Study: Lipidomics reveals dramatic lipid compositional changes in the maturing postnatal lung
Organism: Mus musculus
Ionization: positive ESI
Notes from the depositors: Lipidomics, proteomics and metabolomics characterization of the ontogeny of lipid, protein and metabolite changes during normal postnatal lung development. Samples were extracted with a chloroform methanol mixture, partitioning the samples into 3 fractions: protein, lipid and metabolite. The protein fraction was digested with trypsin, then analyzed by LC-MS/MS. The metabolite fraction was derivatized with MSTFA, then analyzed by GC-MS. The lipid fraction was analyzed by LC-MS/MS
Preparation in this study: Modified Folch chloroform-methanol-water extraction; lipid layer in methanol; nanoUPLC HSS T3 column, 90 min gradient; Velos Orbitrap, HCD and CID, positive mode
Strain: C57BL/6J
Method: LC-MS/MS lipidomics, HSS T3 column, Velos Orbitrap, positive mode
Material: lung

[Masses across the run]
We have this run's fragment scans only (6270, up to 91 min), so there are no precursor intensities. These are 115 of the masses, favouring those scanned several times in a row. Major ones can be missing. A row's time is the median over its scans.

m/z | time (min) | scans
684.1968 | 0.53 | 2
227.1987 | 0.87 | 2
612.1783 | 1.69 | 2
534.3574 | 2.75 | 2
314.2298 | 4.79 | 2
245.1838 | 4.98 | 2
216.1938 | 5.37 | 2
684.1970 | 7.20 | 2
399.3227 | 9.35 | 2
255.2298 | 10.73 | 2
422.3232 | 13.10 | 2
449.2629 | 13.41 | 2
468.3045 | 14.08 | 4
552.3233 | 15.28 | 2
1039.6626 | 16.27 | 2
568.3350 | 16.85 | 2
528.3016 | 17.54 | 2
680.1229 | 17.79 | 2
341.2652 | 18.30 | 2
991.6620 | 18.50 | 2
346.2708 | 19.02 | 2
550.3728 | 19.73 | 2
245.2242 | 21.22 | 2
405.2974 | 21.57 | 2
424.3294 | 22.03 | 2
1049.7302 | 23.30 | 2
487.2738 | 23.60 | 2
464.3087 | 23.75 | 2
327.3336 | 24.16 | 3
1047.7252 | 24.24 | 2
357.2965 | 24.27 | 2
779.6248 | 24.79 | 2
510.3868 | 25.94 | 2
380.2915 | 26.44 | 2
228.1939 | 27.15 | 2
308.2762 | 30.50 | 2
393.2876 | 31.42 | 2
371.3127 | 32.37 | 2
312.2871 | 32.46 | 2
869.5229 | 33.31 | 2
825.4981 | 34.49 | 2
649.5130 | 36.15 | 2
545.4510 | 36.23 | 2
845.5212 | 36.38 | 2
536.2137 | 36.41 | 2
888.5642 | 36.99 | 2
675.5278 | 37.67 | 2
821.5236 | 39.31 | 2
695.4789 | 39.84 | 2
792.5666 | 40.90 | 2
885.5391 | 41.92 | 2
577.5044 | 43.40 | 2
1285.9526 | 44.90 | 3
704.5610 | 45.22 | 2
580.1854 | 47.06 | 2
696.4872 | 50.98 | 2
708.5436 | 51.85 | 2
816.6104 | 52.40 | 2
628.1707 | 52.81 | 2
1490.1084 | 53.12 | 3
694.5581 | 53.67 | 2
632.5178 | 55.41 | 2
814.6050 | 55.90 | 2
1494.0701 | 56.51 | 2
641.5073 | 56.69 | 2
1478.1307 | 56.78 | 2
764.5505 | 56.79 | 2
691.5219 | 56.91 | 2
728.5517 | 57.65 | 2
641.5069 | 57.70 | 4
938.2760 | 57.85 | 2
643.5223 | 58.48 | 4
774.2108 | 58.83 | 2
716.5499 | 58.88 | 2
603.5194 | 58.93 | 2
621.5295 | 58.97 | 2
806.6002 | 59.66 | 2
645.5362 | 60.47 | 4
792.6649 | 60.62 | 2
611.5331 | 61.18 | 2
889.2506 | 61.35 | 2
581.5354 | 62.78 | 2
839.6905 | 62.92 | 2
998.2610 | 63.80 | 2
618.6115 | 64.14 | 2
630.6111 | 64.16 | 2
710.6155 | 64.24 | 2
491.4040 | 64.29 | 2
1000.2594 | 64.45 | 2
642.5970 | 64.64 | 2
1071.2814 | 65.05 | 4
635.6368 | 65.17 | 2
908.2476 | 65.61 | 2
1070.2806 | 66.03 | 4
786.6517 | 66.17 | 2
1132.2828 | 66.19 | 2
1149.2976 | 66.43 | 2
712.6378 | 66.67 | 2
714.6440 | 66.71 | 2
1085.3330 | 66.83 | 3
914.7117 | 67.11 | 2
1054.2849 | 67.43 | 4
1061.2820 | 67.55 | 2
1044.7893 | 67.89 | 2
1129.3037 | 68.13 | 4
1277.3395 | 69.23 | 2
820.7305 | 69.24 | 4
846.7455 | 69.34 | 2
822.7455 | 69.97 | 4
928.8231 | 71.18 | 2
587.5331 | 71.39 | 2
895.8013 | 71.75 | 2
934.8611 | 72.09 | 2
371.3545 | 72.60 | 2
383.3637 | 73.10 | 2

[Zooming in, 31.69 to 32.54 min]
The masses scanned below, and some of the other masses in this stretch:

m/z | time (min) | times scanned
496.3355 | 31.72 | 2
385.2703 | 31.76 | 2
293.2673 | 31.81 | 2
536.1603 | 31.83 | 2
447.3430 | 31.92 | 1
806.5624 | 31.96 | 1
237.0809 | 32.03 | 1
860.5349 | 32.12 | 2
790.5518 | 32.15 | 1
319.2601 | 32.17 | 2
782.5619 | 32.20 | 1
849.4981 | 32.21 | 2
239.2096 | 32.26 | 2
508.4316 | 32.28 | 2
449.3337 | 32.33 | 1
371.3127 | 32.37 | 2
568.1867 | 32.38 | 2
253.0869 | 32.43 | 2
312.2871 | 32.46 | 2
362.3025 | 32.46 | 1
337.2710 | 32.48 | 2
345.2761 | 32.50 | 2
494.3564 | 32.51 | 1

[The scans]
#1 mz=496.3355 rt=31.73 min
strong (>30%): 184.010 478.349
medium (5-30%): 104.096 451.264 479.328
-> The ion is C24H51NO7P+. This scan alone may not settle the call. Some main peaks are unassigned, so the spectrum may be mixed.

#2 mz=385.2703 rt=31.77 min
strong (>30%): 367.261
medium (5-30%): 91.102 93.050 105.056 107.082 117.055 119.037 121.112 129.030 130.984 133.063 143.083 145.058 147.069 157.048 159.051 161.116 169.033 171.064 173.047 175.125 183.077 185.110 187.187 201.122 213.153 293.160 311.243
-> Ion formula probably C25H37O3+. Some main peaks are unassigned, so the spectrum may be mixed.

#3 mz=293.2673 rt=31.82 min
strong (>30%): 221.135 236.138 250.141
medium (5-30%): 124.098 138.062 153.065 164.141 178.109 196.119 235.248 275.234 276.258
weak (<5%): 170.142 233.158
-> The ion is C17H33N4+. This scan alone may not settle the call. Some main peaks are unassigned, so the spectrum may be mixed.

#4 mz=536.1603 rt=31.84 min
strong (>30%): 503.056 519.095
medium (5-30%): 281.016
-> Likely siloxane background ion. This scan alone may not settle the call.

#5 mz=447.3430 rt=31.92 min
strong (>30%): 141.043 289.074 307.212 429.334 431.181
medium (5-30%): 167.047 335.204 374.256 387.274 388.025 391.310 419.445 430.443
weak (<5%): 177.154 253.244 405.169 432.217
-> Ion formula probably C28H47O4+. Some main peaks are unassigned, so the spectrum may be mixed.

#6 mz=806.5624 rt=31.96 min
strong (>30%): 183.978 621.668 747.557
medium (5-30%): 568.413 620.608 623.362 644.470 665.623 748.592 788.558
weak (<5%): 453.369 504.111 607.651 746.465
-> Ion formula probably C46H81NO8P+.

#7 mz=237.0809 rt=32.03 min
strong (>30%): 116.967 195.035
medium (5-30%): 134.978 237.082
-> Likely inorganic or metal-containing ion.

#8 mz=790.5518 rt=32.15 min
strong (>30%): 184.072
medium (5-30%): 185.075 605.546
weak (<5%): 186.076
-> Ion C42H81NO10P+, likely [M+H]+ of C42H80NO10P; structure open. Class: Glycerophospholipids.
Annotated peaks:
- 605.546 C39H73O4+
- 184.072 C5H15NO4P+

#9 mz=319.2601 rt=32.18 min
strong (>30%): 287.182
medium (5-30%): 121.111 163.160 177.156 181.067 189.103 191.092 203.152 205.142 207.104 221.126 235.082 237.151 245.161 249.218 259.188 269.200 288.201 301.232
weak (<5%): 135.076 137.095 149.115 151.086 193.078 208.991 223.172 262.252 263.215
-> The ion is C21H35O2+. This scan alone may not settle the call. Some main peaks are unassigned, so the spectrum may be mixed.

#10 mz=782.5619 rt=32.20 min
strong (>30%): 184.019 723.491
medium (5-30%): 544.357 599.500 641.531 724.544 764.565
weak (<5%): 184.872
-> Ion formula probably C44H81NO8P+. This scan alone may not settle the call. Some main peaks are unassigned, so the spectrum may be mixed.

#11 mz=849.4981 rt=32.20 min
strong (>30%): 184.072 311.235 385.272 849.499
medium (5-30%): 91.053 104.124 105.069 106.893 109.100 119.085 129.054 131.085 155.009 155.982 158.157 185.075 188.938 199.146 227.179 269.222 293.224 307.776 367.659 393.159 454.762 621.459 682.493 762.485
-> Small ions: 131.085 C10H11+, 129.054 C6H9O3+, 119.085 C9H11+, 109.100 C8H13+, 105.069 C8H9+, 91.053 C7H7+. Often a marker: 91.053 (benzyl or tropylium); isomers are possible. No formula scored well. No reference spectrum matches.

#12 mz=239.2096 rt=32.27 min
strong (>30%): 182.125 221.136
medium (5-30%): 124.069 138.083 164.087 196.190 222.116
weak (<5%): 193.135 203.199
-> The ion is C14H27N2O+. This scan alone may not settle the call. Some main peaks are unassigned, so the spectrum may be mixed.

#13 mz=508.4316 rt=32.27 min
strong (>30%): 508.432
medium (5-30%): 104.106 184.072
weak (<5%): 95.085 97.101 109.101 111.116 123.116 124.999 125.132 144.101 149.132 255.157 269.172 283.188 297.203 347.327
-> Small ions: 144.101 C7H14NO2+, 123.116 C9H15+, 111.116 C8H15+, 109.101 C8H13+, 104.106 C5H14NO+, 97.101 C7H13+, 95.085 C7H11+. Often a marker: 104.106 (choline); isomers are possible. No formula scored well. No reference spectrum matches.

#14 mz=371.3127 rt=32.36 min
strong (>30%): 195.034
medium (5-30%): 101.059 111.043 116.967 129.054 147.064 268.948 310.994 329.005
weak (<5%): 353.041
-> The ion is C22H43O4+. Some main peaks are unassigned, so the spectrum may be mixed.

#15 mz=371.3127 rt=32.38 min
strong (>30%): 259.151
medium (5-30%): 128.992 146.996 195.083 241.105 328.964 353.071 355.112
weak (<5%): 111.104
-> The ion is C22H43O4+. This scan alone may not settle the call. Some main peaks are unassigned, so the spectrum may be mixed.

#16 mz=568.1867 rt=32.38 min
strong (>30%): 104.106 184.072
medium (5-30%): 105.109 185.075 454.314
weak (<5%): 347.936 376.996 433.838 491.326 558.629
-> Small ions: 104.106 C5H14NO+. Often a marker: 104.106 (choline); isomers are possible. Formula candidates: C28H30N3O10+, score 0.09. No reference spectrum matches.

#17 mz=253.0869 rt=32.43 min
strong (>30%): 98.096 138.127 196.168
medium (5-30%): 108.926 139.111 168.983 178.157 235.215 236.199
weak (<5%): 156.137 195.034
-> Small ions: 139.111 C9H15O+. No formula scored well. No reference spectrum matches.

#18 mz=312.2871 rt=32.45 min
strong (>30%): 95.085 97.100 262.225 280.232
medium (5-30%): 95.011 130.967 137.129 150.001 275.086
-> Ion formula probably C19H38NO2+.

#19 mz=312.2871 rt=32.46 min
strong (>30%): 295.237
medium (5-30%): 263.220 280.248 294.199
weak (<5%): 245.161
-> Ion formula probably C19H38NO2+. Some main peaks are unassigned, so the spectrum may be mixed.

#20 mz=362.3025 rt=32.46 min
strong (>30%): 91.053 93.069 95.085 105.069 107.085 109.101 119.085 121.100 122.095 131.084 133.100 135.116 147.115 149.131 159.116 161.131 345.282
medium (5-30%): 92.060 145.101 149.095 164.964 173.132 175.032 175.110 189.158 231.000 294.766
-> The ion is C23H40NO2+.
Annotated peaks:
- 175.110 C12H15O+
- 161.131 C12H17+
- 159.116 C12H15+
- 149.131 C11H17+
- 149.095 C10H13O+
- 147.115 C11H15+
- 145.101 C11H13+
- 135.116 C10H15+
- 133.100 C10H13+
- 131.084 C10H11+
- 121.100 C9H13+
- 119.085 C9H11+
- 109.101 C8H13+
- 107.085 C8H11+
- 105.069 C8H9+
- 95.085 C7H11+
- 93.069 C7H9+
- 91.053 C7H7+

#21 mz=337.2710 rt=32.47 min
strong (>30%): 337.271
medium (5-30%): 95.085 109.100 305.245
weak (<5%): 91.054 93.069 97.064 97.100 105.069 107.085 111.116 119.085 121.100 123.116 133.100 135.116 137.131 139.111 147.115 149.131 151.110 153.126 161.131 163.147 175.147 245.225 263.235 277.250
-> Likely the lipid MG 18:2 (C21H38O4, [M+H-H2O]+).
Annotated peaks:
- 337.271 precursor
- 305.245 C20H33O2+ loss of CH4O
- 277.250 C19H33O+ loss of C2H4O2
- 263.235 C18H31O+ loss of C3H6O2
- 245.225 C18H29+ loss of C3H8O3
- 175.147 C13H19+
- 163.147 C12H19+
- 161.131 C12H17+
- 153.126 C10H17O+
- 151.110 C10H15O+
- 149.131 C11H17+
- 147.115 C11H15+
- 139.111 C9H15O+
- 137.131 C10H17+
- 135.116 C10H15+
- 133.100 C10H13+
- 123.116 C9H15+
- 121.100 C9H13+
- 119.085 C9H11+
- 111.116 C8H15+
- 109.100 C8H13+
- 107.085 C8H11+
- 105.069 C8H9+
- 97.100 C7H13+
- 97.064 C6H9O+
- 95.085 C7H11+
- 93.069 C7H9+
- 91.054 C7H7+

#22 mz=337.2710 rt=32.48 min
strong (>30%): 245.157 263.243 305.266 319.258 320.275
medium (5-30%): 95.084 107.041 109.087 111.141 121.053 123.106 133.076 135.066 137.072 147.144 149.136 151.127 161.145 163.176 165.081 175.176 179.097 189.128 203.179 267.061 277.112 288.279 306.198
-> Ion formula probably C21H37O3+. Some main peaks are unassigned, so the spectrum may be mixed.

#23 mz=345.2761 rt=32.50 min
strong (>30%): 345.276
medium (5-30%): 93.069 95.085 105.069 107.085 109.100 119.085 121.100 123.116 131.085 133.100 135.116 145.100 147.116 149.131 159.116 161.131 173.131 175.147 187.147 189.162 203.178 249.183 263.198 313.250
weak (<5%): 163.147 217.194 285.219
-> Likely the lipid FA 22:5 methyl ester (C23H36O2, [M+H]+).
Annotated peaks:
- 345.276 precursor
- 313.250 C22H33O+ loss of CH4O
- 285.219 C20H29O+ loss of C3H8O
- 263.198 C17H27O2+ loss of C6H10
- 249.183 C16H25O2+ loss of C7H12
- 217.194 C16H25+
- 203.178 C15H23+
- 189.162 C14H21+
- 187.147 C14H19+
- 175.147 C13H19+
- 173.131 C13H17+
- 163.147 C12H19+
- 161.131 C12H17+
- 159.116 C12H15+
- 149.131 C11H17+
- 147.116 C11H15+
- 145.100 C11H13+
- 135.116 C10H15+
- 133.100 C10H13+
- 131.085 C10H11+
- 123.116 C9H15+
- 121.100 C9H13+
- 119.085 C9H11+
- 109.100 C8H13+
- 107.085 C8H11+
- 105.069 C8H9+
- 95.085 C7H11+
- 93.069 C7H9+

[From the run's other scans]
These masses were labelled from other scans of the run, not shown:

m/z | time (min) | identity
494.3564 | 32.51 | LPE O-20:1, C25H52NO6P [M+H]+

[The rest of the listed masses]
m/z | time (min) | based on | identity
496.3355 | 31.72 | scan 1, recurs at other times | probably C24H51NO7P+ (the spectrum may be mixed) (perhaps background, or a peak's tail)
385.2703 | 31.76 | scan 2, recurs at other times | tentatively C25H37O3+ (the spectrum may be mixed) (perhaps background, or a peak's tail)
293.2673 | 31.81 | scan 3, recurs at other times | probably C17H33N4+ (the spectrum may be mixed) (perhaps background, or a peak's tail)
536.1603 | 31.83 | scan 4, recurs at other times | probably a siloxane background ion (perhaps background, or a peak's tail)
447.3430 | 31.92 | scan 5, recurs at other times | tentatively C28H47O4+ (the spectrum may be mixed) (perhaps background, or a peak's tail)
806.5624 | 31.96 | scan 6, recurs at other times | tentatively C46H81NO8P+ (perhaps background, or a peak's tail)
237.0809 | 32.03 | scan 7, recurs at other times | probably an inorganic or metal-containing ion (perhaps background, or a peak's tail)
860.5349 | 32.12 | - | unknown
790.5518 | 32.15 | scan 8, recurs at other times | probably C42H80NO10P [M+H]+ (perhaps background, or a peak's tail)
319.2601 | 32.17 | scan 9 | probably C21H35O2+ (the spectrum may be mixed)
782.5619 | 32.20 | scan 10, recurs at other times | tentatively C44H81NO8P+ (the spectrum may be mixed) (perhaps background, or a peak's tail)
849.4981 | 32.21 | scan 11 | unknown
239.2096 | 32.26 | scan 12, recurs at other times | probably C14H27N2O+ (the spectrum may be mixed) (perhaps background, or a peak's tail)
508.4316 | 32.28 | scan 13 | unknown
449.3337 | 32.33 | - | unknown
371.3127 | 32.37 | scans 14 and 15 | probably C22H43O4+ (the spectrum may be mixed)
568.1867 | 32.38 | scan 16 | unknown
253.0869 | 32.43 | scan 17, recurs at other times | unknown (perhaps background, or a peak's tail)
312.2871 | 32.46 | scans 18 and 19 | tentatively C19H38NO2+
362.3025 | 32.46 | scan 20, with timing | probably [M+NH4]+ of the molecule that gives 345.2761 (likely FA 22:5 methyl ester)
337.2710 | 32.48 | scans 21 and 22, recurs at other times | likely MG 18:2, C21H38O4 [M+H-H2O]+ (perhaps background, or a peak's tail)
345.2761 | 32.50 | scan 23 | likely FA 22:5 methyl ester, C23H36O2 [M+H]+

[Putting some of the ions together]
- At 32.50 min, 2 masses probably come from one molecule, likely FA 22:5 methyl ester (C23H36O2): 345.2761 [M+H]+ and 362.3025 [M+NH4]+.